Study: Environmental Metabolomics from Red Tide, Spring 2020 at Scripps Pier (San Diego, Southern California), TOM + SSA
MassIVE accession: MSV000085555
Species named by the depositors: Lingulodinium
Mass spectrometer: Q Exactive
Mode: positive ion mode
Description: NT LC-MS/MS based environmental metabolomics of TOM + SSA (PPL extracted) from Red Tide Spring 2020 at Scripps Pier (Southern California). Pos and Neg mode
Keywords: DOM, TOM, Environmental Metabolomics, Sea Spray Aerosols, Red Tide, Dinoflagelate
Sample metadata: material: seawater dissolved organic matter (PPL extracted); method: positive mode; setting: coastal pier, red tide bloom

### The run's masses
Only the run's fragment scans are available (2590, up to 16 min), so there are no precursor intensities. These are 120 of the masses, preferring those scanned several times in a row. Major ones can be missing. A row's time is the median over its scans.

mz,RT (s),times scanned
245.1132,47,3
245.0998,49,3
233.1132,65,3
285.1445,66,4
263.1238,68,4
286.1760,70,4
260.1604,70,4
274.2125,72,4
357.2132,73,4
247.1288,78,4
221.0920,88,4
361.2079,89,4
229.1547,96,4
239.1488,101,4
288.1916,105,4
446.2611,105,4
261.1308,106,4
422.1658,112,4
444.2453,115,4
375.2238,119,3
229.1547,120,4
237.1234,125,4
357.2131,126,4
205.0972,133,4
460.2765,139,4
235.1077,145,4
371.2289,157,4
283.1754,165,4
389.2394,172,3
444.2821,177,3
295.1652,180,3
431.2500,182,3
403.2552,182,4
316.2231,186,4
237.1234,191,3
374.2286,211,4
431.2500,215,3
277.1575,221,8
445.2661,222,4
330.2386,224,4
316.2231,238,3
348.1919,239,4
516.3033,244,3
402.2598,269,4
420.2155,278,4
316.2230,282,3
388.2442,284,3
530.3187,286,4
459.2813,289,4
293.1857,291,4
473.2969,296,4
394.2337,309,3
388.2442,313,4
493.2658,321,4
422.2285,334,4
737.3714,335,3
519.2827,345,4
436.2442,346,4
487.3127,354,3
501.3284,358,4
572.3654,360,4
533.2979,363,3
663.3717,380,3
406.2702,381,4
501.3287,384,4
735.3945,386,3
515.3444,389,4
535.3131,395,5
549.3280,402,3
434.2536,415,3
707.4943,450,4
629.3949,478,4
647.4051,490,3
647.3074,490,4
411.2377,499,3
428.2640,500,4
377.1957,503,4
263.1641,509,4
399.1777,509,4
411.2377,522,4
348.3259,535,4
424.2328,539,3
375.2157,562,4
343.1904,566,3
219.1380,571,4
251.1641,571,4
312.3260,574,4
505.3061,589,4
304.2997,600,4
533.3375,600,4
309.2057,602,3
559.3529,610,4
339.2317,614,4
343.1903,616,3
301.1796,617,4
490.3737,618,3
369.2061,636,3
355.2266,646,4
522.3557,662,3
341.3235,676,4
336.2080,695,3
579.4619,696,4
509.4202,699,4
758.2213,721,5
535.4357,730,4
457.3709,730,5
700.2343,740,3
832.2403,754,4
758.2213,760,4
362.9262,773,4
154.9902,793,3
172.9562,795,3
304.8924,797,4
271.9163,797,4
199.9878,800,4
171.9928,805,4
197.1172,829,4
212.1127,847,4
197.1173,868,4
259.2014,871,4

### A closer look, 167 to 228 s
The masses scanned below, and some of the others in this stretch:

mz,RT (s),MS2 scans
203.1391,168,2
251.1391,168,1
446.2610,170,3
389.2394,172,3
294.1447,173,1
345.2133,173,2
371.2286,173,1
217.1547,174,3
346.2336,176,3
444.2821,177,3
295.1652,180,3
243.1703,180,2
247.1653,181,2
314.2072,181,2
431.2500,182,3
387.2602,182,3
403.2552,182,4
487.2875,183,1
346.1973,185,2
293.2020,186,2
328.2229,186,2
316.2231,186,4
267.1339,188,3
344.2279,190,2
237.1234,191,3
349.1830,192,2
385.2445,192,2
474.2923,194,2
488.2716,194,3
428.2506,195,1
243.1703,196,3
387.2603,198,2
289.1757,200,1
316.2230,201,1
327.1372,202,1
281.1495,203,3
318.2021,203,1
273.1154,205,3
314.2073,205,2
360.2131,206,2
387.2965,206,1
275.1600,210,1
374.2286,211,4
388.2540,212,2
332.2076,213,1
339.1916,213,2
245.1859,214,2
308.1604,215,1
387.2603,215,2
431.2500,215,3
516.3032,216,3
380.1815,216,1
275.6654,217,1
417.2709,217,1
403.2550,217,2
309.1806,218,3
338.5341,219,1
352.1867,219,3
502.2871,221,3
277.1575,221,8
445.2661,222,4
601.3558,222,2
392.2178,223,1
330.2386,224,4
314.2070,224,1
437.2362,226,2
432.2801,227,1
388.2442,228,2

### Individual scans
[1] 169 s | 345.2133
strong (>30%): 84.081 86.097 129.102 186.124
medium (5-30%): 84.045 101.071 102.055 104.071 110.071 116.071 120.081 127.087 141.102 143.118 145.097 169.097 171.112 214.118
Ion C15H29N4O5+, likely [M+H]+ of C15H28N4O5; structure open. This scan alone may not settle the call.
Fragment ions: 214.118: C9H16N3O3+; 186.124: C8H16N3O2+; 171.112: C8H15N2O2+; 169.097: C8H13N2O2+; 145.097: C6H13N2O2+; 143.118: C7H15N2O+; 141.102: C7H13N2O+; 127.087: C6H11N2O+; 116.071: C5H10NO2+; 110.071: C5H8N3+; 104.071: C4H10NO2+; 102.055: C4H8NO2+; 101.071: C4H9N2O+; 86.097: C5H12N+; 84.081: C5H10N+; 84.045: C4H6NO+

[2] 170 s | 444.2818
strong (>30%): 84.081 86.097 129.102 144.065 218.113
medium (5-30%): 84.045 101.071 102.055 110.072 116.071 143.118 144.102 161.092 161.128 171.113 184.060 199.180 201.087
Ion formula probably C20H38N5O6+.
Fragment ions: 218.113: C8H16N3O4+; 201.087: C8H13N2O4+; 199.180: C11H23N2O+; 184.060: C8H10NO4+; 171.113: C8H15N2O2+; 161.128: C7H17N2O2+; 161.092: C6H13N2O3+; 144.102: C7H14NO2+; 144.065: C6H10NO3+; 143.118: C7H15N2O+; 116.071: C5H10NO2+; 110.072: C5H8N3+; 102.055: C4H8NO2+; 101.071: C4H9N2O+; 86.097: C5H12N+; 84.081: C5H10N+; 84.045: C4H6NO+

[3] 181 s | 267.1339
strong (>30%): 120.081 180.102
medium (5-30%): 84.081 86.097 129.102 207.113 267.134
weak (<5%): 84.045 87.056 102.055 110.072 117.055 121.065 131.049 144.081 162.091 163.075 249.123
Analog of 3-hydroxypentanoyl phenylalanine (CCC(O)CC(=O)NC(Cc1ccccc1)C(=O)O); mass difference +0.9952, +N -CH. Ion C13H19N2O4+, neutral C13H18N2O4. The scaffold is a hypothesis.
Fragment ions: 267.134: precursor; 207.113: C11H15N2O2+; 180.102: C10H14NO2+; 163.075: C10H11O2+; 131.049: C9H7O+; 121.065: C8H9O+; 102.055: C4H8NO2+

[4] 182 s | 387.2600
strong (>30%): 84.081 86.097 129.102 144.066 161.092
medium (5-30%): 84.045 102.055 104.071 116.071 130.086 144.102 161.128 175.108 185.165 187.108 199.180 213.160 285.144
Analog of isoleucylisoleucyllysine (CCC(C)C(N)C(=O)NC(C(=O)NC(CCCCN)C(=O)O)C(C)CC); mass difference +13.9793, +O -H2. Formula C18H34N4O5, [M+H]+. The scaffold is a hypothesis.
Fragment ions: 213.160: C11H21N2O2+; 199.180: C11H23N2O+; 161.092: C6H13N2O3+; 144.066: C6H10NO3+; 130.086: C6H12NO2+; 116.071: C5H10NO2+; 102.055: C4H8NO2+; 86.097: C5H12N+; 84.081: C5H10N+; 84.045: C4H6NO+

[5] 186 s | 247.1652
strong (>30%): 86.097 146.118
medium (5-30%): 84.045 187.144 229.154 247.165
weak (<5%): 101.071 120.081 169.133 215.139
Ion C11H23N2O4+, likely [M+H]+ of C11H22N2O4; structure open. Class: Carboxylic acids and derivatives.
Structure candidates for C11H22N2O4 [M+H]+, most likely first: CCC(C)C(NC(=O)C(N)C(C)O)C(=O)OC (in silico), p=7%; COC(=O)C(CC(C)C)NC(=O)C(N)C(C)O (in silico), p=6%; none of these, p=87%
Fragment ions: 247.165: precursor; 229.154: C11H21N2O3+; 187.144: C9H19N2O2+; 169.133: C9H17N2O+; 146.118: C7H16NO2+; 86.097: C5H12N+; 84.045: C4H6NO+

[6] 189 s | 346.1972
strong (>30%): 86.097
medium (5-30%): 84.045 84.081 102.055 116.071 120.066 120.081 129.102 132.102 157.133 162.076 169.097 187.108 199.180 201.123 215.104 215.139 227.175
Ion C15H28N3O6+, likely [M+H]+ of C15H27N3O6; structure open.
Fragment ions: 227.175: C12H23N2O2+; 215.139: C10H19N2O3+; 201.123: C9H17N2O3+; 199.180: C11H23N2O+; 187.108: C8H15N2O3+; 169.097: C8H13N2O2+; 162.076: C6H12NO4+; 157.133: C8H17N2O+; 132.102: C6H14NO2+; 116.071: C5H10NO2+; 102.055: C4H8NO2+; 86.097: C5H12N+; 84.081: C5H10N+; 84.045: C4H6NO+

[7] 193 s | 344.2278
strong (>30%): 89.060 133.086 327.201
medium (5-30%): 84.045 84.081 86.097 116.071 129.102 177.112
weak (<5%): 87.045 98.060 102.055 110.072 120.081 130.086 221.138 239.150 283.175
Composition C14H34NO8+; not identified further. Class: Organooxygen compounds.
Fragment ions: 327.201: C14H31O8+; 177.112: C8H17O4+; 133.086: C6H13O3+; 89.060: C4H9O2+

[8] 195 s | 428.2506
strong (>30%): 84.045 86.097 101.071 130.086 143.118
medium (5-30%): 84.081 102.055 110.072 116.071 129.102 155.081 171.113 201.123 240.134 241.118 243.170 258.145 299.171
By mass alone: 171.113 C8H15N2O2+, 155.081 C7H11N2O2+, 143.118 C7H15N2O+, 130.086 C6H12NO2+, 116.071 C5H10NO2+, 110.072 C5H8N3+, 102.055 C4H8NO2+, 101.071 C4H9N2O+, 86.097 C5H12N+, 84.081 C5H10N+. Possible markers: 86.097 (leucine or isoleucine immonium), 84.081 (lysine or pipecolate immonium). No formula scored well. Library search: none.

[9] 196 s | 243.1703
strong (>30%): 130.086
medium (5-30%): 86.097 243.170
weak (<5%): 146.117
Ion C12H23N2O3+, likely [M+H]+ of C12H22N2O3; structure open. Class: Carboxylic acids and derivatives.
Fragment ions: 243.170: precursor; 130.086: C6H12NO2+; 86.097: C5H12N+

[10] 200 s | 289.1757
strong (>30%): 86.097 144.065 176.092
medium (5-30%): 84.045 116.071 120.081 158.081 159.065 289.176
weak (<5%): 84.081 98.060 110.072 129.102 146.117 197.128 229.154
Ion C13H25N2O5+, likely [M+H]+ of C13H24N2O5; structure open. Class: Carboxylic acids and derivatives.
Fragment ions: 289.176: precursor; 229.154: C11H21N2O3+; 176.092: C7H14NO4+; 159.065: C7H11O4+; 158.081: C7H12NO3+; 144.065: C6H10NO3+; 116.071: C5H10NO2+; 86.097: C5H12N+; 84.045: C4H6NO+

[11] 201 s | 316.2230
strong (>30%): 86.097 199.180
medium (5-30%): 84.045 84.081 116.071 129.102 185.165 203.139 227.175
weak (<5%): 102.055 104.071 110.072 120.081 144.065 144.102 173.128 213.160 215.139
Ion C15H30N3O4+, likely [M+H]+ of C15H29N3O4; structure open.
Structure candidates for C15H29N3O4 [M+H]+, most likely first: Leu-Leu-Ala, CC(C)CC(N)C(=O)NC(CC(C)C)C(=O)NC(C)C(=O)O, p=13%; Leu-Ile-Ala, CCC(C)C(NC(=O)C(N)CC(C)C)C(=O)NC(C)C(=O)O, p=6%; Ile-Leu-Ala, CCC(C)C(N)C(=O)NC(CC(C)C)C(=O)NC(C)C(=O)O, p=5%; Ile-Ile-Ala, CCC(C)C(N)C(=O)NC(C(=O)NC(C)C(=O)O)C(C)CC, p=4%; none of these, p=72%
Fragment ions: 227.175: C12H23N2O2+; 203.139: C9H19N2O3+; 199.180: C11H23N2O+; 185.165: C10H21N2O+; 116.071: C5H10NO2+; 102.055: C4H8NO2+; 86.097: C5H12N+; 84.081: C5H10N+; 84.045: C4H6NO+

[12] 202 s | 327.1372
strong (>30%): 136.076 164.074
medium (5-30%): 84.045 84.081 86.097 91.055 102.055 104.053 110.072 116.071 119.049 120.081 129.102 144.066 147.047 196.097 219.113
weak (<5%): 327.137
Ion C15H23N2O4S+, likely [M+H]+ of C15H22N2O4S; structure open.
Structure candidates for C15H22N2O4S [M+H]+, most likely first: COC(=O)C(CCSC)NC(=O)C(N)Cc1ccc(O)cc1 (in silico), p=22%; none of these, p=78%
Fragment ions: 327.137: precursor; 219.113: C12H15N2O2+; 196.097: C10H14NO3+; 164.074: C6H14NO2S+; 147.047: C6H11O2S+; 144.066: C6H10NO3+; 136.076: C8H10NO+; 119.049: C8H7O+; 116.071: C5H10NO2+; 104.053: C4H10NS+; 102.055: C4H8NO2+; 91.055: C7H7+; 86.097: C5H12N+; 84.081: C5H10N+; 84.045: C4H6NO+

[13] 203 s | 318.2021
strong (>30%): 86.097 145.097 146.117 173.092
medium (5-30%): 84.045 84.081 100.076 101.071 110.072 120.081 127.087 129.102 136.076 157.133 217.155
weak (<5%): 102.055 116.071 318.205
Ion C14H28N3O5+, likely [M+H]+ of C14H27N3O5; structure open. Class: Polypeptides.
Fragment ions: 318.205: precursor; 217.155: C10H21N2O3+; 173.092: C7H13N2O3+; 157.133: C8H17N2O+; 146.117: C7H16NO2+; 145.097: C6H13N2O2+; 136.076: C8H10NO+; 127.087: C6H11N2O+; 110.072: C5H8N3+; 102.055: C4H8NO2+; 101.071: C4H9N2O+; 100.076: C5H10NO+; 86.097: C5H12N+; 84.081: C5H10N+; 84.045: C4H6NO+

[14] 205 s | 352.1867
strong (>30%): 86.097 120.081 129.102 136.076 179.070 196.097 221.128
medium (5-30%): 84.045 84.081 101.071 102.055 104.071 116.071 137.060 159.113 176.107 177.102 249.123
Ion C17H26N3O5+, likely [M+H]+ of C17H25N3O5; structure open.
Fragment ions: 249.123: C13H17N2O3+; 221.128: C12H17N2O2+; 196.097: C10H14NO3+; 179.070: C10H11O3+; 177.102: C10H13N2O+; 176.107: C11H14NO+; 159.113: C7H15N2O2+; 137.060: C8H9O2+; 136.076: C8H10NO+; 116.071: C5H10NO2+; 104.071: C4H10NO2+; 102.055: C4H8NO2+; 101.071: C4H9N2O+; 86.097: C5H12N+; 84.081: C5H10N+; 84.045: C4H6NO+

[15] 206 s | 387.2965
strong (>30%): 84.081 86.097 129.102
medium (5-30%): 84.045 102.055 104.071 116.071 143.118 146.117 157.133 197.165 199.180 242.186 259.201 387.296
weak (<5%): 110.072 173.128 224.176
Ion C19H39N4O4+, likely [M+H]+ of C19H38N4O4; structure open. Class: Polypeptides.
Fragment ions: 387.296: precursor; 259.201: C13H27N2O3+; 242.186: C12H24N3O2+; 224.176: C12H22N3O+; 199.180: C11H23N2O+; 197.165: C11H21N2O+; 173.128: C8H17N2O2+; 157.133: C8H17N2O+; 146.117: C7H16NO2+; 143.118: C7H15N2O+; 116.071: C5H10NO2+; 110.072: C5H8N3+; 104.071: C4H10NO2+; 102.055: C4H8NO2+; 86.097: C5H12N+; 84.081: C5H10N+; 84.045: C4H6NO+

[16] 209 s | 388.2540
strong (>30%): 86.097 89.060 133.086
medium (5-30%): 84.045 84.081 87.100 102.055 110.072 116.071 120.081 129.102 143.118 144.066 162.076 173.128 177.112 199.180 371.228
Composition C16H38NO9+; not identified further. Class: Organooxygen compounds.
Fragment ions: 371.228: C16H35O9+; 177.112: C8H17O4+; 162.076: C6H12NO4+; 133.086: C6H13O3+; 89.060: C4H9O2+

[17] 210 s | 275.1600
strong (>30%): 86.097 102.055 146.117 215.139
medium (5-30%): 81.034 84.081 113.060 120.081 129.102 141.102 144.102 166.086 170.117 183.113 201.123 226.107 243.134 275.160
Ion C12H23N2O5+, likely [M+H]+ of C12H22N2O5; structure open.
Fragment ions: 275.160: precursor; 243.134: C11H19N2O4+; 226.107: C11H16NO4+; 215.139: C10H19N2O3+; 201.123: C9H17N2O3+; 183.113: C9H15N2O2+; 170.117: C9H16NO2+; 166.086: C9H12NO2+; 146.117: C7H16NO2+; 144.102: C7H14NO2+; 141.102: C7H13N2O+; 113.060: C6H9O2+; 102.055: C4H8NO2+; 86.097: C5H12N+; 84.081: C5H10N+; 81.034: C5H5O+

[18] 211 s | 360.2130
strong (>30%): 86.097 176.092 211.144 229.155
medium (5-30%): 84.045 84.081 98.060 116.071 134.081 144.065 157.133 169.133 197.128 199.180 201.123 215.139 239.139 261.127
Ion C16H30N3O6+, likely [M+H]+ of C16H29N3O6; structure open.
Fragment ions: 239.139: C12H19N2O3+; 229.155: C11H21N2O3+; 215.139: C10H19N2O3+; 211.144: C11H19N2O2+; 201.123: C9H17N2O3+; 199.180: C11H23N2O+; 197.128: C10H17N2O2+; 176.092: C7H14NO4+; 169.133: C9H17N2O+; 157.133: C8H17N2O+; 144.065: C6H10NO3+; 134.081: C5H12NO3+; 116.071: C5H10NO2+; 98.060: C5H8NO+; 86.097: C5H12N+; 84.081: C5H10N+; 84.045: C4H6NO+

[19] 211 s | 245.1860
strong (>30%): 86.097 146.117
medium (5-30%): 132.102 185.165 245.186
Ion C12H25N2O3+, likely [M+H]+ of C12H24N2O3; structure open. Class: Carboxylic acids and derivatives.
Structure candidates for C12H24N2O3 [M+H]+, most likely first: COC(=O)C(CC(C)C)NC(=O)C(N)C(C)C, p=12%; none of these, p=88%
Fragment ions: 245.186: precursor; 185.165: C10H21N2O+; 146.117: C7H16NO2+; 132.102: C6H14NO2+; 86.097: C5H12N+

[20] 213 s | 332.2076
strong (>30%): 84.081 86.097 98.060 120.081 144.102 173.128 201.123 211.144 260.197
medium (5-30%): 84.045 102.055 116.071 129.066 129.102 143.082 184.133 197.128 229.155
By mass alone: 173.128 C8H17N2O2+, 144.102 C7H14NO2+, 143.082 C6H11N2O2+, 129.066 C5H9N2O2+, 116.071 C5H10NO2+, 102.055 C4H8NO2+, 98.060 C5H8NO+, 86.097 C5H12N+. Possible markers: 86.097 (leucine or isoleucine immonium). No formula scored well. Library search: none.

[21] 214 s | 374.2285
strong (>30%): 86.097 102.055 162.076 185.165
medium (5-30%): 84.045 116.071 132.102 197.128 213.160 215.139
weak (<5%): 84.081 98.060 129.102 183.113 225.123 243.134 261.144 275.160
Ion C17H32N3O6+, likely [M+H]+ of C17H31N3O6; structure open.
Fragment ions: 275.160: C12H23N2O5+; 215.139: C10H19N2O3+; 213.160: C11H21N2O2+; 197.128: C10H17N2O2+; 185.165: C10H21N2O+; 162.076: C6H12NO4+; 132.102: C6H14NO2+; 116.071: C5H10NO2+; 102.055: C4H8NO2+; 86.097: C5H12N+; 84.081: C5H10N+; 84.045: C4H6NO+

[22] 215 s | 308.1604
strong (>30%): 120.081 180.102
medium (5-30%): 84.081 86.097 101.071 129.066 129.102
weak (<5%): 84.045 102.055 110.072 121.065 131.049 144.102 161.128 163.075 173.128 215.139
Ion C15H22N3O4+, likely [M+H]+ of C15H21N3O4; structure open. Class: Carboxylic acids and derivatives.
Fragment ions: 180.102: C10H14NO2+; 129.066: C5H9N2O2+; 101.071: C4H9N2O+; 86.097: C5H12N+; 84.081: C5H10N+

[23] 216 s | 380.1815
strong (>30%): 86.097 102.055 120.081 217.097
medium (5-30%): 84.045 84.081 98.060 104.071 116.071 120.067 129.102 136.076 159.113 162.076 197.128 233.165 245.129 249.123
Ion C18H26N3O6+, likely [M+H]+ of C18H25N3O6; structure open.
Fragment ions: 249.123: C13H17N2O3+; 245.129: C14H17N2O2+; 233.165: C14H21N2O+; 217.097: C12H13N2O2+; 197.128: C10H17N2O2+; 162.076: C6H12NO4+; 159.113: C7H15N2O2+; 136.076: C8H10NO+; 116.071: C5H10NO2+; 104.071: C4H10NO2+; 102.055: C4H8NO2+; 98.060: C5H8NO+; 86.097: C5H12N+; 84.081: C5H10N+; 84.045: C4H6NO+

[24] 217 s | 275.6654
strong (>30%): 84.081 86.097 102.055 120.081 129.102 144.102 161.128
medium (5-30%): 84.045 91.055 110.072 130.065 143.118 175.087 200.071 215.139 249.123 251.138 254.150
No formula scored well. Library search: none.

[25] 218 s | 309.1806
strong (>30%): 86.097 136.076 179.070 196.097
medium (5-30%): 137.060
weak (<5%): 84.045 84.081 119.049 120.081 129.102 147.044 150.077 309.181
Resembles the [M+H]+ spectrum of Ile-Tyr (CCC(C)C(N)C(=O)NC(Cc1ccc(O)cc1)C(=O)O, m/z 295.1652); the precursor differs by +CH2. Likely C16H24N2O4, observed as [M+H]+. Likely change: one more CH2 (methylated form or homolog). Treat the relationship as a lead only.
Fragment ions: 309.181: precursor; 196.097: C10H14NO3+; 179.070: C10H11O3+; 147.044: C9H7O2+; 137.060: C8H9O2+; 136.076: C8H10NO+; 119.049: C8H7O+; 86.097: C5H12N+; 84.081: C5H10N+

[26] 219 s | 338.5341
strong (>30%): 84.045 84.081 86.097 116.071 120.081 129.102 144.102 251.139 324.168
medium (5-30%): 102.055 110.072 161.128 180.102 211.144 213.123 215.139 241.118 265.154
By mass alone: 116.071 C5H10NO2+, 110.072 C5H8N3+, 102.055 C4H8NO2+, 86.097 C5H12N+. Possible markers: 86.097 (leucine or isoleucine immonium). No formula scored well. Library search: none.

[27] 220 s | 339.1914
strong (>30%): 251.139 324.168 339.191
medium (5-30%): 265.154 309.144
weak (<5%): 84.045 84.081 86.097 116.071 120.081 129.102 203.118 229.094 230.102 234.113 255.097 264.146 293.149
Ion formula probably C17H27N2O5+.
Fragment ions: 339.191: precursor; 324.168: C16H24N2O5+•; 309.144: C15H21N2O5+; 293.149: C15H21N2O4+; 265.154: C14H21N2O3+; 251.139: C13H19N2O3+; 86.097: C5H12N+; 84.081: C5H10N+; 84.045: C4H6NO+

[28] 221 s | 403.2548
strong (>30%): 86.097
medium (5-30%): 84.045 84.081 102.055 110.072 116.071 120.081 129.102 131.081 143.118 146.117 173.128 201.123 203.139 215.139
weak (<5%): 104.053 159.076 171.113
Ion formula probably C18H35N4O6+.
Fragment ions: 215.139: C10H19N2O3+; 203.139: C9H19N2O3+; 201.123: C9H17N2O3+; 173.128: C8H17N2O2+; 171.113: C8H15N2O2+; 159.076: C6H11N2O3+; 146.117: C7H16NO2+; 143.118: C7H15N2O+; 131.081: C5H11N2O2+; 116.071: C5H10NO2+; 110.072: C5H8N3+; 102.055: C4H8NO2+; 86.097: C5H12N+; 84.081: C5H10N+; 84.045: C4H6NO+

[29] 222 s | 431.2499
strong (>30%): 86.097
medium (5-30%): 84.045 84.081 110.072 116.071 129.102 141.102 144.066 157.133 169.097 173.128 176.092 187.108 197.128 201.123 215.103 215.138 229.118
Ion C19H35N4O7+, likely [M+H]+ of C19H34N4O7; structure open. This scan alone may not settle the call.
Fragment ions: 229.118: C10H17N2O4+; 215.138: C10H19N2O3+; 215.103: C9H15N2O4+; 201.123: C9H17N2O3+; 197.128: C10H17N2O2+; 187.108: C8H15N2O3+; 176.092: C7H14NO4+; 173.128: C8H17N2O2+; 169.097: C8H13N2O2+; 157.133: C8H17N2O+; 144.066: C6H10NO3+; 141.102: C7H13N2O+; 116.071: C5H10NO2+; 110.072: C5H8N3+; 86.097: C5H12N+; 84.081: C5H10N+; 84.045: C4H6NO+

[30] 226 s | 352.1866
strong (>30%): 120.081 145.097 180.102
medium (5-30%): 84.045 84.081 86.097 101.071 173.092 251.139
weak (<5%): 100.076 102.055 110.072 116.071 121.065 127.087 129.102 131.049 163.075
Ion C17H26N3O5+, likely [M+H]+ of C17H25N3O5; structure open.
Structure candidates for C17H25N3O5 [M+H]+, most likely first: COC(=O)C(Cc1ccccc1)NC(=O)C(C)NC(=O)C(N)C(C)O (in silico), p=16%; none of these, p=84%
Fragment ions: 251.139: C13H19N2O3+; 180.102: C10H14NO2+; 173.092: C7H13N2O3+; 145.097: C6H13N2O2+; 116.071: C5H10NO2+; 101.071: C4H9N2O+; 86.097: C5H12N+; 84.081: C5H10N+; 84.045: C4H6NO+

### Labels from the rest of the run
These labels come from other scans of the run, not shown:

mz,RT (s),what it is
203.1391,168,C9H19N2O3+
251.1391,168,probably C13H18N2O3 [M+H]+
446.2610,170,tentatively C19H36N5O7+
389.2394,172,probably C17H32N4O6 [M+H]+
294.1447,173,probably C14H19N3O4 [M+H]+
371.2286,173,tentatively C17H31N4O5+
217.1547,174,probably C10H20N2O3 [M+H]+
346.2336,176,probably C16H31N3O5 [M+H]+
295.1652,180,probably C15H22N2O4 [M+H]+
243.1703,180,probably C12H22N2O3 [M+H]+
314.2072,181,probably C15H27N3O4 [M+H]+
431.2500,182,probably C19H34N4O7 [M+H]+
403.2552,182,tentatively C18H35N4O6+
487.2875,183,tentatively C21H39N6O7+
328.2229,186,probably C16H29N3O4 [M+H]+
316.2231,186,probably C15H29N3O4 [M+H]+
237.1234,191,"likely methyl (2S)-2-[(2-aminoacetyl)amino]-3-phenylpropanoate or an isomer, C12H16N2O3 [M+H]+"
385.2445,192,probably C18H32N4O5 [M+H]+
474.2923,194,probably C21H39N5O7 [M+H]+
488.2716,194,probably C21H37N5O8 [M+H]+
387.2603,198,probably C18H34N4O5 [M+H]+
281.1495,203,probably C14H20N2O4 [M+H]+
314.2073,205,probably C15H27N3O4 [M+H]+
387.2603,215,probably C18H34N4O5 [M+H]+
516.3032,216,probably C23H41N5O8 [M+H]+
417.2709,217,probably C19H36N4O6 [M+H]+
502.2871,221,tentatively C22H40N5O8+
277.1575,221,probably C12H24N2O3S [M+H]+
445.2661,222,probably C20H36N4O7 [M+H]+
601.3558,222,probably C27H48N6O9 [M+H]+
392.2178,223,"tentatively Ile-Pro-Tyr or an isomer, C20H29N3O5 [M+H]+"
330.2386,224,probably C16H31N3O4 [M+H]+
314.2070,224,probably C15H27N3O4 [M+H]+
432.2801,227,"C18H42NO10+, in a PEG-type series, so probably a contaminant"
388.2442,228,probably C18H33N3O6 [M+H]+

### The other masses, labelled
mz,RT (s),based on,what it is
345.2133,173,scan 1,probably C15H28N4O5 [M+H]+
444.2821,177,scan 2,tentatively C20H38N5O6+
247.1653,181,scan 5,probably C11H22N2O4 [M+H]+
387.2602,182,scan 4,probably C18H34N4O5 [M+H]+
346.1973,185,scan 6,probably C15H27N3O6 [M+H]+
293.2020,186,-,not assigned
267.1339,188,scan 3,C13H19N2O4+
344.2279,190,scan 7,"C14H34NO8+, in a PEG-type series, so probably a contaminant"
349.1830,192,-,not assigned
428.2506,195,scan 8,not assigned
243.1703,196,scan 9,probably C12H22N2O3 [M+H]+
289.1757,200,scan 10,probably C13H24N2O5 [M+H]+
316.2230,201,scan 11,probably C15H29N3O4 [M+H]+
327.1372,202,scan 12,probably C15H22N2O4S [M+H]+
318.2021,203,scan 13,probably C14H27N3O5 [M+H]+
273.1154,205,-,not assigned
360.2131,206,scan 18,probably C16H29N3O6 [M+H]+
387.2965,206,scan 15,probably C19H38N4O4 [M+H]+
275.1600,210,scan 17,probably C12H22N2O5 [M+H]+
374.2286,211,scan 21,probably C17H31N3O6 [M+H]+
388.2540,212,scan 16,"C16H38NO9+, in a PEG-type series, so probably a contaminant"
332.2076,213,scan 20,not assigned
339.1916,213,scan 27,tentatively C17H27N2O5+
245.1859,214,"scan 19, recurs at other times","probably C12H24N2O3 [M+H]+ (perhaps background, or a peak's tail)"
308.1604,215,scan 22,probably C15H21N3O4 [M+H]+
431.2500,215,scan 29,probably C19H34N4O7 [M+H]+
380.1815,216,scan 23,probably C18H25N3O6 [M+H]+
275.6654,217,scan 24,not assigned
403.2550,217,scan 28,tentatively C18H35N4O6+
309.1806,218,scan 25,probably C16H24N2O4 [M+H]+
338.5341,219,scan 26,not assigned
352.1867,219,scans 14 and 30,probably C17H25N3O5 [M+H]+
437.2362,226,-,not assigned